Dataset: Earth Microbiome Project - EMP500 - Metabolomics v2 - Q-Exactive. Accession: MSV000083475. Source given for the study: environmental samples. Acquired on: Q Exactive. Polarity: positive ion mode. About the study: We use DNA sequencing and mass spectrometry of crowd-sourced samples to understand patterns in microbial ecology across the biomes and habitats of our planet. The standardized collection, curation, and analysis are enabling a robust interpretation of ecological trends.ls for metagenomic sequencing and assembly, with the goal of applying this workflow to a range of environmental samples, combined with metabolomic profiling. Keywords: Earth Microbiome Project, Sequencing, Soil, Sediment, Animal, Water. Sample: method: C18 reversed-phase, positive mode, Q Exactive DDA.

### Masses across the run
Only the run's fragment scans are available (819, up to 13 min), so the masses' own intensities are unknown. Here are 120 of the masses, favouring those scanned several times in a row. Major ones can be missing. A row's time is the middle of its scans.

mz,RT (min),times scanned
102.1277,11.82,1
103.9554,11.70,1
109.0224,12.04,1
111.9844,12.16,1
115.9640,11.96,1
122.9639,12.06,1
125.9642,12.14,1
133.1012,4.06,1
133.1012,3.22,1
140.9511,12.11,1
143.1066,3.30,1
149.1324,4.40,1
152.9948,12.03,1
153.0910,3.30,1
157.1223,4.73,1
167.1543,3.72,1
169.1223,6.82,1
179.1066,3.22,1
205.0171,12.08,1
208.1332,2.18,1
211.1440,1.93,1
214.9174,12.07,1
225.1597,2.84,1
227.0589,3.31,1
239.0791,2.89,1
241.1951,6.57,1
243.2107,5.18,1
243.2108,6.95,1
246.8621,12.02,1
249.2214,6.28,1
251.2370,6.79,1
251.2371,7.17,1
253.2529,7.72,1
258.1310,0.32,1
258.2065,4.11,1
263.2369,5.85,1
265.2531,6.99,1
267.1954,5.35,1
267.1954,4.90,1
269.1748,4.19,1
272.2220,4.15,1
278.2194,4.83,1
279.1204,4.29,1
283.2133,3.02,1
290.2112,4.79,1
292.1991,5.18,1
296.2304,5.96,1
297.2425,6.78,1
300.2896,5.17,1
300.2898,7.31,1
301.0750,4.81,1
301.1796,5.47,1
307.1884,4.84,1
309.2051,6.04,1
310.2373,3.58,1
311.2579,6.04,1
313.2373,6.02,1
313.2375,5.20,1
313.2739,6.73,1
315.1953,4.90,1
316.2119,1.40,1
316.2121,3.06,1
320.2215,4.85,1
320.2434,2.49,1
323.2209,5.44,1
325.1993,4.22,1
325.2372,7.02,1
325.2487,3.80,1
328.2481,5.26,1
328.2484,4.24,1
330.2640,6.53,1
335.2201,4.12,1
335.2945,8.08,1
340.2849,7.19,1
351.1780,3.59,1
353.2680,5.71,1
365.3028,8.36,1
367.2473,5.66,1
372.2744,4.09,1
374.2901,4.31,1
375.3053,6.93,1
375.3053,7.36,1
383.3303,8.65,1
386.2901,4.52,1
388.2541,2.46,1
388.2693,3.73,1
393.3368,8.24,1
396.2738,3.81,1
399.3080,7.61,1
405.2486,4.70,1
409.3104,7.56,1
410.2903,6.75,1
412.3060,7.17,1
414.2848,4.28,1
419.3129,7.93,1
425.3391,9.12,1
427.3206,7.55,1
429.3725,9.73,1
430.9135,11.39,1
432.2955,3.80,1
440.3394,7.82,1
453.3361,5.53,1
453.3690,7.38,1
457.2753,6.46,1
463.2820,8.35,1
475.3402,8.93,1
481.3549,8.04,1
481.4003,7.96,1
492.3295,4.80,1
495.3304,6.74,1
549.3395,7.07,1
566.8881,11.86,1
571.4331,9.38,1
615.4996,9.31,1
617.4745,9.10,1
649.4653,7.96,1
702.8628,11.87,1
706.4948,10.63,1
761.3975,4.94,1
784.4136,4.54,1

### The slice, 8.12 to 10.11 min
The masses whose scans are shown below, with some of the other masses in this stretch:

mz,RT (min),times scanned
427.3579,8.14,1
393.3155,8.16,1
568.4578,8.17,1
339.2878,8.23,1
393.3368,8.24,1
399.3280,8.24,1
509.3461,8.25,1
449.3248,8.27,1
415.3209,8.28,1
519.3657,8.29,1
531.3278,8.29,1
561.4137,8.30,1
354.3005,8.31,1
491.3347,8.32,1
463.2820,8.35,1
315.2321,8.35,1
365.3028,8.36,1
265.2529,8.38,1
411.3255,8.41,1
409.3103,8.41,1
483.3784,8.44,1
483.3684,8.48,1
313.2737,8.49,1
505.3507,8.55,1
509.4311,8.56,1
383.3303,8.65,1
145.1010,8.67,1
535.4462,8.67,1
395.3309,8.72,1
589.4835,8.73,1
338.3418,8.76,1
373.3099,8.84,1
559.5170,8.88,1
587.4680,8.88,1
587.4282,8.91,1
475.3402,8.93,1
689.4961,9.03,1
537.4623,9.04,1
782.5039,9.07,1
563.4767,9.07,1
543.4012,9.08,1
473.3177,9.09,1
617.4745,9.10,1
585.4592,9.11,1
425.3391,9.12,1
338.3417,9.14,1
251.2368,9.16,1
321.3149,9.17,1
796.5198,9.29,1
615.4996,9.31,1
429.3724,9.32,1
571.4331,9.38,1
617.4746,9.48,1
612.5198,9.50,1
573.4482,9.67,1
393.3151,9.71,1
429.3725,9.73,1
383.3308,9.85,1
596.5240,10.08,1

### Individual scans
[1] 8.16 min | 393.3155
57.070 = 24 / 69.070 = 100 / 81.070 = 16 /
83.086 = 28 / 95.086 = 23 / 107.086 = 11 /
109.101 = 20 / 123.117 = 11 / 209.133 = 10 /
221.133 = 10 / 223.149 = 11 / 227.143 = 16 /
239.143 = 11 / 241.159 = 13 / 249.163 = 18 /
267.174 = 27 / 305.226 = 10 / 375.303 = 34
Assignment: Ion formula C28H41O+; adduct and structure open.
Peaks:
- 305.226 = C23H29+ loss of C5H12O
- 267.174 = C19H23O+ loss of C9H18
- 249.163 = C19H21+ loss of C9H20O
- 241.159 = C17H21O+ loss of C11H20
- 239.143 = C17H19O+ loss of C11H22
- 227.143 = C16H19O+ loss of C12H22
- 223.149 = C17H19+ loss of C11H22O
- 209.133 = C16H17+ loss of C12H24O
- 123.117 = C9H15+
- 109.101 = C8H13+
- 107.086 = C8H11+
- 95.086 = C7H11+
- 83.086 = C6H11+
- 81.070 = C6H9+
- 69.070 = C5H9+
- 57.070 = C4H9+

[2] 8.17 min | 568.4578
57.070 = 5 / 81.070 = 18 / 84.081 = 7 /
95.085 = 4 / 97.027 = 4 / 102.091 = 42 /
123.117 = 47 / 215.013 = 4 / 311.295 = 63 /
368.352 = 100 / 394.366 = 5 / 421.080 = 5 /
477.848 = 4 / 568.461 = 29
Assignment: Ion formula C33H62NO6+; adduct and structure open. Likely class: Fatty Acyls.
Peaks:
- 568.461 = C33H62NO6+ precursor
- 368.352 = C23H46NO2+
- 311.295 = C20H39O2+
- 123.117 = C9H15+
- 102.091 = C5H12NO+
- 84.081 = C5H10N+
- 81.070 = C6H9+
- 57.070 = C4H9+

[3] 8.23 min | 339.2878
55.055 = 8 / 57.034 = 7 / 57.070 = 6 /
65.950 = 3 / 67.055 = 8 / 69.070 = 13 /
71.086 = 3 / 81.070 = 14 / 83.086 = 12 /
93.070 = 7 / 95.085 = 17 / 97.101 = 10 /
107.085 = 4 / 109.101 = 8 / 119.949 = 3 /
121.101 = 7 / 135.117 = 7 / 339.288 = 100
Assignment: C21H39O3+; most likely C21H40O4 as [M+H-H2O]+. No structure assigned. Likely class: Glycerolipids.
Peaks:
- 339.288 = C21H39O3+ precursor
- 109.101 = C8H13+
- 107.085 = C8H11+
- 97.101 = C7H13+
- 95.085 = C7H11+
- 93.070 = C7H9+
- 83.086 = C6H11+
- 81.070 = C6H9+
- 71.086 = C5H11+
- 69.070 = C5H9+
- 67.055 = C5H7+
- 57.070 = C4H9+
- 57.034 = C3H5O+
- 55.055 = C4H7+

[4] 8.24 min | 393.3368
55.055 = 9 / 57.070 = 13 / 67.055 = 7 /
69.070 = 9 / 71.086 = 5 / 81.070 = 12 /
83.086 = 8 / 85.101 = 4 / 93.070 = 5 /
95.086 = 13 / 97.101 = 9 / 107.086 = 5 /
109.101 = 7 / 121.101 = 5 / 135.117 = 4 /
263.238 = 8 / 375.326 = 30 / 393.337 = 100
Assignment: Best ion formula, uncertain: C25H45O3+.
Peaks:
- 393.337 = C25H45O3+ precursor
- 375.326 = C25H43O2+ loss of H2O
- 263.238 = C18H31O+ loss of C7H14O2
- 109.101 = C8H13+
- 107.086 = C8H11+
- 97.101 = C7H13+
- 95.086 = C7H11+
- 93.070 = C7H9+
- 85.101 = C6H13+
- 83.086 = C6H11+
- 81.070 = C6H9+
- 71.086 = C5H11+
- 69.070 = C5H9+
- 67.055 = C5H7+
- 57.070 = C4H9+
- 55.055 = C4H7+

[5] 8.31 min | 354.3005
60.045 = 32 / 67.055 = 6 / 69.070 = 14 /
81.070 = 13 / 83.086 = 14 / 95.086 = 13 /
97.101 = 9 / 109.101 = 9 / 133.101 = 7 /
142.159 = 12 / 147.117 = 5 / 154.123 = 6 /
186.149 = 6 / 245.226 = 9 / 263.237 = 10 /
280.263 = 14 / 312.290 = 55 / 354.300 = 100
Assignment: Ion formula C21H40NO3+; adduct and structure open. Likely class: Fatty Acyls.
Peaks:
- 354.300 = C21H40NO3+ precursor
- 312.290 = C19H38NO2+ loss of C2H2O
- 280.263 = C18H34NO+ loss of C3H6O2
- 263.237 = C18H31O+ loss of C3H9NO2
- 245.226 = C18H29+
- 186.149 = C10H20NO2+ loss of C11H20O
- 154.123 = C9H16NO+
- 147.117 = C11H15+
- 142.159 = C9H20N+
- 109.101 = C8H13+
- 97.101 = C7H13+
- 95.086 = C7H11+
- 83.086 = C6H11+
- 81.070 = C6H9+
- 69.070 = C5H9+
- 67.055 = C5H7+
- 60.045 = C2H6NO+

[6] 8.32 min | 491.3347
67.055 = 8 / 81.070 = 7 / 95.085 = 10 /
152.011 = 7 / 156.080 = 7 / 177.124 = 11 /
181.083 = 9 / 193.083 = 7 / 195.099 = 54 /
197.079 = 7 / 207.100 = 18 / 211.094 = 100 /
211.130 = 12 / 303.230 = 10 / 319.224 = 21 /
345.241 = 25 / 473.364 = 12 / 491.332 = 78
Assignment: Best ion formula, uncertain: C27H48NaO6+. This ion alone may not settle the call.
Peaks:
- 491.332 = C27H48NaO6+ precursor
- 345.241 = C20H34NaO3+ loss of C7H14O3
- 319.224 = C18H32NaO3+ loss of C9H16O3
- 303.230 = C18H32NaO2+ loss of C9H16O4
- 211.130 = C10H20NaO3+
- 211.094 = C9H16NaO4+
- 207.100 = C10H16NaO3+
- 197.079 = C8H14NaO4+
- 195.099 = C9H16NaO3+
- 193.083 = C9H14NaO3+
- 181.083 = C8H14NaO3+
- 177.124 = C10H18NaO+
- 95.085 = C7H11+
- 81.070 = C6H9+
- 67.055 = C5H7+

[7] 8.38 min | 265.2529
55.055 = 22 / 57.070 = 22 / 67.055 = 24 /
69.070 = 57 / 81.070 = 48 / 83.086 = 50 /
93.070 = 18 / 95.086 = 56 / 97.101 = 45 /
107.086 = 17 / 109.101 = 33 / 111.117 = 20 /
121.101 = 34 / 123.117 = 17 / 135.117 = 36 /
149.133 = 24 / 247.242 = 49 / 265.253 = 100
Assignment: Ion formula C18H33O+; adduct and structure open. Likely class: Fatty Acyls.
Peaks:
- 265.253 = C18H33O+ precursor
- 247.242 = C18H31+ loss of H2O
- 149.133 = C11H17+ loss of C7H16O
- 123.117 = C9H15+ loss of C9H18O
- 111.117 = C8H15+ loss of C10H18O
- 109.101 = C8H13+ loss of C10H20O
- 107.086 = C8H11+ loss of C10H22O
- 97.101 = C7H13+ loss of C11H20O
- 95.086 = C7H11+ loss of C11H22O
- 93.070 = C7H9+ loss of C11H24O
- 83.086 = C6H11+ loss of C12H22O
- 81.070 = C6H9+ loss of C12H24O
- 69.070 = C5H9+ loss of C13H24O
- 67.055 = C5H7+ loss of C13H26O
- 57.070 = C4H9+
- 55.055 = C4H7+

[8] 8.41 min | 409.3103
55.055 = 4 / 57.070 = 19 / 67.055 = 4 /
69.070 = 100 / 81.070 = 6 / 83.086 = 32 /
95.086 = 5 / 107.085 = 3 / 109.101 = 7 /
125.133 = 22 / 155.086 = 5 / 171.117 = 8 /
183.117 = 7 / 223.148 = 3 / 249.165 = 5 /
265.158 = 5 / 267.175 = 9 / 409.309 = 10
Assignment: Ion formula C28H41O2+; adduct and structure open.
Candidates for C28H40O2 [M+H]+, with the chance of each:
- Tricholimbrin C, Cc1c2c(cc3c1CCC1(C)C3C(=O)CC1C(C)C=CC(C)C(C)C)CCC(O)C2 (0.08)
- Citreoanthrasteroide A, Cc1c2c(cc3c1C(=O)CC1(C)C3CCC1C(C)C=CC(C)C(C)C)CCC(O)C2 (0.03)
- not listed (0.89)
Peaks:
- 409.309 = C28H41O2+ precursor
- 267.175 = C19H23O+ loss of C9H18O
- 265.158 = C19H21O+ loss of C9H20O
- 249.165 = C19H21+ loss of C9H20O2
- 183.117 = C14H15+
- 171.117 = C13H15+
- 155.086 = C12H11+
- 125.133 = C9H17+
- 109.101 = C8H13+
- 95.086 = C7H11+
- 83.086 = C6H11+
- 81.070 = C6H9+
- 69.070 = C5H9+
- 57.070 = C4H9+

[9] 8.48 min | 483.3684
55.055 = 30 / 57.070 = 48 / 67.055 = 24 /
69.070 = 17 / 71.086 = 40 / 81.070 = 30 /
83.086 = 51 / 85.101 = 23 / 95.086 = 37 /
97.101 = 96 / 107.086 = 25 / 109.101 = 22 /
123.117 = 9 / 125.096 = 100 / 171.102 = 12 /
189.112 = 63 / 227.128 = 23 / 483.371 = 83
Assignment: Ion C28H51O6+; neutral C28H50O6, RDBE 4; structure open.
Peaks:
- 483.371 = C28H51O6+ precursor
- 227.128 = C12H19O4+
- 189.112 = C9H17O4+
- 171.102 = C9H15O3+
- 125.096 = C8H13O+
- 123.117 = C9H15+
- 109.101 = C8H13+
- 107.086 = C8H11+
- 97.101 = C7H13+
- 95.086 = C7H11+
- 85.101 = C6H13+
- 83.086 = C6H11+
- 81.070 = C6H9+
- 71.086 = C5H11+
- 69.070 = C5H9+
- 67.055 = C5H7+
- 57.070 = C4H9+
- 55.055 = C4H7+

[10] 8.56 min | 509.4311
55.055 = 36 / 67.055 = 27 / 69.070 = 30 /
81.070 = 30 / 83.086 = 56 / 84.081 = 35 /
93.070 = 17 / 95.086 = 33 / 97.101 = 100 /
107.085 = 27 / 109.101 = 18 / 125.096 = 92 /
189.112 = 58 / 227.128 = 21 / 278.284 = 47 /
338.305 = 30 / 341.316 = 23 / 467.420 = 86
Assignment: Best ion formula, uncertain: C30H57N2O4+.
Peaks:
- 467.420 = C28H55N2O3+ loss of C2H2O
- 341.316 = C20H41N2O2+ loss of C10H16O2
- 338.305 = C21H40NO2+ loss of C9H17NO2
- 278.284 = C19H36N+
- 227.128 = C12H19O4+
- 189.112 = C9H17O4+
- 125.096 = C8H13O+
- 109.101 = C8H13+
- 107.085 = C8H11+
- 97.101 = C7H13+
- 95.086 = C7H11+
- 93.070 = C7H9+
- 84.081 = C5H10N+
- 83.086 = C6H11+
- 81.070 = C6H9+
- 69.070 = C5H9+
- 67.055 = C5H7+
- 55.055 = C4H7+

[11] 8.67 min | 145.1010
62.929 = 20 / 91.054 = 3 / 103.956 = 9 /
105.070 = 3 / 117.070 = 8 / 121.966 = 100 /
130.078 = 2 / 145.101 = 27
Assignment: Ion formula C11H13+; adduct and structure open. Possibly formed in the source. Some main peaks are unassigned, so the spectrum may be mixed.

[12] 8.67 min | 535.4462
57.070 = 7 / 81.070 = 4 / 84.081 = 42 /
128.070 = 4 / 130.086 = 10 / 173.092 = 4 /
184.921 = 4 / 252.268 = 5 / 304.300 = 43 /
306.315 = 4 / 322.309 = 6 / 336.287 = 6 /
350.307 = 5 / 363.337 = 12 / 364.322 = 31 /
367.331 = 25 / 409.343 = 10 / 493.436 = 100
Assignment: Best ion formula, uncertain: C32H59N2O4+.
Peaks:
- 493.436 = C30H57N2O3+ loss of C2H2O
- 409.343 = C24H45N2O3+ loss of C8H14O
- 367.331 = C22H43N2O2+ loss of C10H16O2
- 364.322 = C23H42NO2+ loss of C9H17NO2
- 363.337 = C23H43N2O+ loss of C9H16O3
- 306.315 = C21H40N+
- 304.300 = C21H38N+
- 252.268 = C17H34N+
- 173.092 = C7H13N2O3+
- 130.086 = C6H12NO2+
- 128.070 = C6H10NO2+
- 84.081 = C5H10N+
- 81.070 = C6H9+
- 57.070 = C4H9+

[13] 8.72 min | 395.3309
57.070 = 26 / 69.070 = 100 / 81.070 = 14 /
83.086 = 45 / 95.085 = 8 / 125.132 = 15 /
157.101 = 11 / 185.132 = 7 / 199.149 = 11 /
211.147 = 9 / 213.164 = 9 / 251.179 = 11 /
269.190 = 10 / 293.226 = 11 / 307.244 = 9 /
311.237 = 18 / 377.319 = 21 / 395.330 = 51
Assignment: Ion formula C28H43O+; adduct and structure open. Likely class: Steroids and steroid derivatives.
Peaks:
- 395.330 = C28H43O+ precursor
- 311.237 = C22H31O+ loss of C6H12
- 293.226 = C22H29+ loss of C6H14O
- 269.190 = C19H25O+ loss of C9H18
- 251.179 = C19H23+ loss of C9H20O
- 213.164 = C16H21+ loss of C12H22O
- 211.147 = C16H19+ loss of C12H24O
- 199.149 = C15H19+ loss of C13H24O
- 185.132 = C14H17+
- 157.101 = C12H13+
- 125.132 = C9H17+
- 95.085 = C7H11+
- 83.086 = C6H11+
- 81.070 = C6H9+
- 69.070 = C5H9+
- 57.070 = C4H9+

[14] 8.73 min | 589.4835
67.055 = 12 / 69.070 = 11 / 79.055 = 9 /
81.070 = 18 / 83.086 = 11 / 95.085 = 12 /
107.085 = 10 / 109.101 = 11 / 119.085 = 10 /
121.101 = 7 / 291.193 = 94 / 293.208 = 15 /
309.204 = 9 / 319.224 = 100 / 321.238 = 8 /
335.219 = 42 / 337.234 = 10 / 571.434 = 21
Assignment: Low-mass fragments fit 119.085 C9H11+, 109.101 C8H13+, 107.085 C8H11+, 95.085 C7H11+, 83.086 C6H11+, 81.070 C6H9+, 79.055 C6H7+, 69.070 C5H9+, 67.055 C5H7+.

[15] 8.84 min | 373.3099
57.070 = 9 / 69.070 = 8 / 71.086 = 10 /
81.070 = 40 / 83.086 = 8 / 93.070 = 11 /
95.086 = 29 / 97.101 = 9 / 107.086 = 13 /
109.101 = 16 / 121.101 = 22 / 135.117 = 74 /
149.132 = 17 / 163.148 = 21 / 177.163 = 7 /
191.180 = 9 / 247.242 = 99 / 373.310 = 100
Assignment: Best ion formula, uncertain: C25H41O2+.
Peaks:
- 373.310 = C25H41O2+ precursor
- 247.242 = C18H31+ loss of C7H10O2
- 191.180 = C14H23+ loss of C11H18O2
- 177.163 = C13H21+ loss of C12H20O2
- 163.148 = C12H19+
- 149.132 = C11H17+
- 109.101 = C8H13+
- 107.086 = C8H11+
- 97.101 = C7H13+
- 95.086 = C7H11+
- 93.070 = C7H9+
- 83.086 = C6H11+
- 81.070 = C6H9+
- 71.086 = C5H11+
- 69.070 = C5H9+
- 57.070 = C4H9+

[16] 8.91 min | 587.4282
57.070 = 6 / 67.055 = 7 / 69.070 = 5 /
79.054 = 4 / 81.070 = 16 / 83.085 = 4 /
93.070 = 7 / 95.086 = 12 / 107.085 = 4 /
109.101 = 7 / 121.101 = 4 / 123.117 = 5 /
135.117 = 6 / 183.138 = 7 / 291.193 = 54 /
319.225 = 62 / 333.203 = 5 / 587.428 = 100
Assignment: Best ion formula, uncertain: C34H60NaO6+.
Peaks:
- 587.428 = C34H60NaO6+ precursor
- 333.203 = C18H30NaO4+
- 319.225 = C18H32NaO3+
- 291.193 = C16H28NaO3+
- 183.138 = C11H19O2+
- 123.117 = C9H15+
- 109.101 = C8H13+
- 107.085 = C8H11+
- 95.086 = C7H11+
- 93.070 = C7H9+
- 83.085 = C6H11+
- 81.070 = C6H9+
- 79.054 = C6H7+
- 69.070 = C5H9+
- 67.055 = C5H7+
- 57.070 = C4H9+

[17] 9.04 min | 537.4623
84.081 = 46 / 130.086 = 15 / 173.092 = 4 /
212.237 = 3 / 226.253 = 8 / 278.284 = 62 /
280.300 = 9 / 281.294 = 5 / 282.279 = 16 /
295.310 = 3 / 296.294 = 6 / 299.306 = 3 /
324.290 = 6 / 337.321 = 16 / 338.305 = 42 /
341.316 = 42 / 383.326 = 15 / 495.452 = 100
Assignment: Ion C32H61N2O4+; neutral C32H60N2O4, RDBE 4; structure open.
Peaks:
- 495.452 = C30H59N2O3+ loss of C2H2O
- 383.326 = C22H43N2O3+ loss of C10H18O
- 341.316 = C20H41N2O2+ loss of C12H20O2
- 338.305 = C21H40NO2+ loss of C11H21NO2
- 337.321 = C21H41N2O+
- 324.290 = C20H38NO2+
- 296.294 = C19H38NO+
- 282.279 = C18H36NO+
- 281.294 = C18H37N2+
- 280.300 = C19H38N+
- 278.284 = C19H36N+
- 226.253 = C15H32N+
- 173.092 = C7H13N2O3+
- 130.086 = C6H12NO2+
- 84.081 = C5H10N+

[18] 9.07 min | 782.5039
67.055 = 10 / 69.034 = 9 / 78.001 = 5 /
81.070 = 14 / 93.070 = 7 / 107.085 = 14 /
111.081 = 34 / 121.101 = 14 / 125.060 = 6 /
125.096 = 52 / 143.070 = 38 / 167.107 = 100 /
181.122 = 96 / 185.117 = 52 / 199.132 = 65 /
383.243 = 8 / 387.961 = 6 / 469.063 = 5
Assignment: [M+NH4]+ of Dinactin (C42H68O12); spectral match. CCC1CC2CCC(O2)C(C)C(=O)OC(C)CC2CCC(O2)C(C)C(=O)OC(CC)CC2CCC(O2)C(C)C(=O)OC(C)CC2CCC(O2)C(C)C(=O)O1. Belongs to Macrolides and analogues.
Peaks:
- 383.243 = C21H35O6+
- 199.132 = C11H19O3+
- 185.117 = C10H17O3+
- 181.122 = C11H17O2+
- 167.107 = C10H15O2+
- 143.070 = C7H11O3+
- 125.096 = C8H13O+
- 125.060 = C7H9O2+
- 111.081 = C7H11O+
- 107.085 = C8H11+
- 93.070 = C7H9+
- 81.070 = C6H9+
- 69.034 = C4H5O+
- 67.055 = C5H7+

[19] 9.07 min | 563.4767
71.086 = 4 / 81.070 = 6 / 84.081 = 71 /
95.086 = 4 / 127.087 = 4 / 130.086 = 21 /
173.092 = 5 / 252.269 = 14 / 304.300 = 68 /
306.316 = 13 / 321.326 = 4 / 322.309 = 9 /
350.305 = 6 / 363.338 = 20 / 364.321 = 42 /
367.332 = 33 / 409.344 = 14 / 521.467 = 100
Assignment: Best ion formula, uncertain: C34H63N2O4+.
Peaks:
- 521.467 = C32H61N2O3+ loss of C2H2O
- 367.332 = C22H43N2O2+ loss of C12H20O2
- 364.321 = C23H42NO2+ loss of C11H21NO2
- 363.338 = C23H43N2O+
- 350.305 = C22H40NO2+
- 321.326 = C21H41N2+
- 306.316 = C21H40N+
- 304.300 = C21H38N+
- 252.269 = C17H34N+
- 173.092 = C7H13N2O3+
- 130.086 = C6H12NO2+
- 127.087 = C6H11N2O+
- 84.081 = C5H10N+
- 81.070 = C6H9+

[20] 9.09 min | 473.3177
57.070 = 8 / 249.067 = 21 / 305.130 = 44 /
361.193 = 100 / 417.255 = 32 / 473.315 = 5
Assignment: C29H46O3P+; most likely C29H45O3P as [M+H]+. No structure assigned. Likely class: Benzene and substituted derivatives.
Candidates for C29H45O3P [M+H]+, with the chance of each:
- CC(C)(C)c1ccc(OP(C)(=O)Oc2ccc(C(C)(C)C)cc2C(C)(C)C)c(C(C)(C)C)c1 (0.25)
- bis(2,4-ditert-butylphenyl) methyl phosphite, COP(Oc1ccc(C(C)(C)C)cc1C(C)(C)C)Oc1ccc(C(C)(C)C)cc1C(C)(C)C (0.14)
- Cc1cc(C(C)(C)C)c(OP(O)Oc2ccc(C(C)(C)C)cc2C(C)(C)C)c(C(C)(C)C)c1 (0.11)
- not listed (0.50)
Peaks:
- 473.315 = C29H46O3P+ precursor
- 417.255 = C25H38O3P+ loss of C4H8
- 361.193 = C21H30O3P+ loss of C8H16
- 305.130 = C17H22O3P+ loss of C12H24
- 249.067 = C13H14O3P+
- 57.070 = C4H9+

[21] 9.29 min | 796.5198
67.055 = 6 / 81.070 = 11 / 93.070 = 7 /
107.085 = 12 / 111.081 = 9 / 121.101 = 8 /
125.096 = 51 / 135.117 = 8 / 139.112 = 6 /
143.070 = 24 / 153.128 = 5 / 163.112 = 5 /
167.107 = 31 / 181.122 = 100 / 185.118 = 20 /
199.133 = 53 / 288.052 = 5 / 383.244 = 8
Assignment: [M+NH4]+ of Trinactin (C43H70O12); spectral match. CCC1CC2CCC(O2)C(C)C(=O)OC(CC)CC2CCC(O2)C(C)C(=O)OC(CC)CC2CCC(O2)C(C)C(=O)OC(C)CC2CCC(O2)C(C)C(=O)O1.
Peaks:
- 383.244 = C21H35O6+
- 199.133 = C11H19O3+
- 185.118 = C10H17O3+
- 181.122 = C11H17O2+
- 167.107 = C10H15O2+
- 163.112 = C11H15O+
- 153.128 = C10H17O+
- 143.070 = C7H11O3+
- 125.096 = C8H13O+
- 111.081 = C7H11O+
- 107.085 = C8H11+
- 93.070 = C7H9+
- 81.070 = C6H9+

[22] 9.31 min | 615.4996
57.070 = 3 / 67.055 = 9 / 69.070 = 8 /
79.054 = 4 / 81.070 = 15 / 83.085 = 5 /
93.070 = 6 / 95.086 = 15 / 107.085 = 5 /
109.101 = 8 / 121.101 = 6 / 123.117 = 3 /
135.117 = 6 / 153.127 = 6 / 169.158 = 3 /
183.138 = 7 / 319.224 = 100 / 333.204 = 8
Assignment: Low-mass fragments fit 153.127 C10H17O+, 109.101 C8H13+, 107.085 C8H11+, 95.086 C7H11+, 93.070 C7H9+, 83.085 C6H11+, 81.070 C6H9+, 69.070 C5H9+, 67.055 C5H7+.

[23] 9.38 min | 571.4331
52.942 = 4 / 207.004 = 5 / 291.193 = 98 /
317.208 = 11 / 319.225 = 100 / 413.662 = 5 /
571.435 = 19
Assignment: Tentative formulas, best first: C34H60NaO5+, score 0.09.

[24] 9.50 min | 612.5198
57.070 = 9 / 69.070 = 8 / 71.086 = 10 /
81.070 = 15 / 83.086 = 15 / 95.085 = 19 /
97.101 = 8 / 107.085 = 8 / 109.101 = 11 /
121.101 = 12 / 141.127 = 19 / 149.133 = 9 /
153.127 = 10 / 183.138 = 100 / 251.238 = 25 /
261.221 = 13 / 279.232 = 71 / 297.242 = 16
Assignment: Best ion formula, uncertain: C36H70NO6+. This spectrum alone may not be enough to confirm it.
Peaks:
- 297.242 = C18H33O3+
- 279.232 = C18H31O2+
- 261.221 = C18H29O+
- 251.238 = C17H31O+
- 183.138 = C11H19O2+
- 153.127 = C10H17O+
- 149.133 = C11H17+
- 141.127 = C9H17O+
- 109.101 = C8H13+
- 107.085 = C8H11+
- 97.101 = C7H13+
- 95.085 = C7H11+
- 83.086 = C6H11+
- 81.070 = C6H9+
- 71.086 = C5H11+
- 69.070 = C5H9+
- 57.070 = C4H9+

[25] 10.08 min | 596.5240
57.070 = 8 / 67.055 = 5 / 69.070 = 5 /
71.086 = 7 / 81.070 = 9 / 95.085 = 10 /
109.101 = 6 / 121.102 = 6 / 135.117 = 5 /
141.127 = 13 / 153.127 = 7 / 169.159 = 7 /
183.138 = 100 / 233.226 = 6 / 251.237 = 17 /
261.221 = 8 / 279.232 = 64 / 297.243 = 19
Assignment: C36H70NO5+; most likely C36H66O5 as [M+NH4]+. No structure assigned.
Peaks:
- 297.243 = C18H33O3+
- 279.232 = C18H31O2+
- 261.221 = C18H29O+
- 251.237 = C17H31O+
- 233.226 = C17H29+
- 183.138 = C11H19O2+
- 169.159 = C11H21O+
- 153.127 = C10H17O+
- 141.127 = C9H17O+
- 109.101 = C8H13+
- 95.085 = C7H11+
- 81.070 = C6H9+
- 71.086 = C5H11+
- 69.070 = C5H9+
- 67.055 = C5H7+
- 57.070 = C4H9+

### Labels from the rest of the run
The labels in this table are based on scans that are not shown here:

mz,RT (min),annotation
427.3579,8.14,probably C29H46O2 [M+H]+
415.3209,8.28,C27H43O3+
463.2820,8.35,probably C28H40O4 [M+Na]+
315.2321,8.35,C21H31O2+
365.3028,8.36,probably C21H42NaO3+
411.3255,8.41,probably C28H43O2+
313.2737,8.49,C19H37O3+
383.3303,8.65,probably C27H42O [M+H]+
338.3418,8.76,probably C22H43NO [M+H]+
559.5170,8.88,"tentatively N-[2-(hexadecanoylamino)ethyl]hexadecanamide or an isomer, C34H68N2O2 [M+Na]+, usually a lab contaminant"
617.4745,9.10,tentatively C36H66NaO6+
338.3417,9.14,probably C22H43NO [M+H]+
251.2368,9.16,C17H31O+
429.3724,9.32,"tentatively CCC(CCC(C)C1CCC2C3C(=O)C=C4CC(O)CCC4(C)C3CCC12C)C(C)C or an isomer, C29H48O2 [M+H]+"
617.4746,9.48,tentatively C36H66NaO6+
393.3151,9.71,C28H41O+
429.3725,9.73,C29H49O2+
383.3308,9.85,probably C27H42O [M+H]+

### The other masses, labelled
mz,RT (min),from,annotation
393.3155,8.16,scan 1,C28H41O+
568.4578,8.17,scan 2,C33H62NO6+
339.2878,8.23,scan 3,probably C21H40O4 [M+H-H2O]+
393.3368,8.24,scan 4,tentatively C25H45O3+
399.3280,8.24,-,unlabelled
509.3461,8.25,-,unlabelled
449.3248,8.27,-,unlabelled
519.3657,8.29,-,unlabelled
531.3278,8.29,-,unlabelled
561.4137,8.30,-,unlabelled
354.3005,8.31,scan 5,C21H40NO3+
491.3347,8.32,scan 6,tentatively C27H48NaO6+
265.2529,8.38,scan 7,C18H33O+
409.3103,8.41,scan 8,C28H41O2+
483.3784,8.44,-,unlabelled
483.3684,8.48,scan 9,C28H51O6+
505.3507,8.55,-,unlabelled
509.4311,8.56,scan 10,tentatively C30H57N2O4+
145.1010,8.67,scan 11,probably C11H13+ (the spectrum may be mixed)
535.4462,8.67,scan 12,tentatively C32H59N2O4+
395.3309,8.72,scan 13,C28H43O+
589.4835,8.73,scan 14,unlabelled
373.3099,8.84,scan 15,tentatively C25H41O2+
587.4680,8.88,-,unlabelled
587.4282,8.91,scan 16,tentatively C34H60NaO6+
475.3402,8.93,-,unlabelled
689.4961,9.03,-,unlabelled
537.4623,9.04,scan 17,C32H61N2O4+
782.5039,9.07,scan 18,"putatively Dinactin, C42H68O12 [M+NH4]+"
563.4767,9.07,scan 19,tentatively C34H63N2O4+
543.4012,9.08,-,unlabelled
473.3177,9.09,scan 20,probably C29H45O3P [M+H]+
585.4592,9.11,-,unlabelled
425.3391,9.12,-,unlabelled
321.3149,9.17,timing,probably [M+H-NH3]+ of the molecule that gives 338.3417 (C22H43NO)
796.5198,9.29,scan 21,"putatively Trinactin, C43H70O12 [M+NH4]+"
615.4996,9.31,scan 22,unlabelled
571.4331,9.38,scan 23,unlabelled
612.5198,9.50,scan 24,tentatively C36H70NO6+
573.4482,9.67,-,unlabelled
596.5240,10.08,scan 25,probably C36H66O5 [M+NH4]+

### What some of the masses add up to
- At 9.14 min, 2 masses probably come from one molecule, C22H43NO: 338.3417 [M+H]+ and 321.3149 [M+H-NH3]+.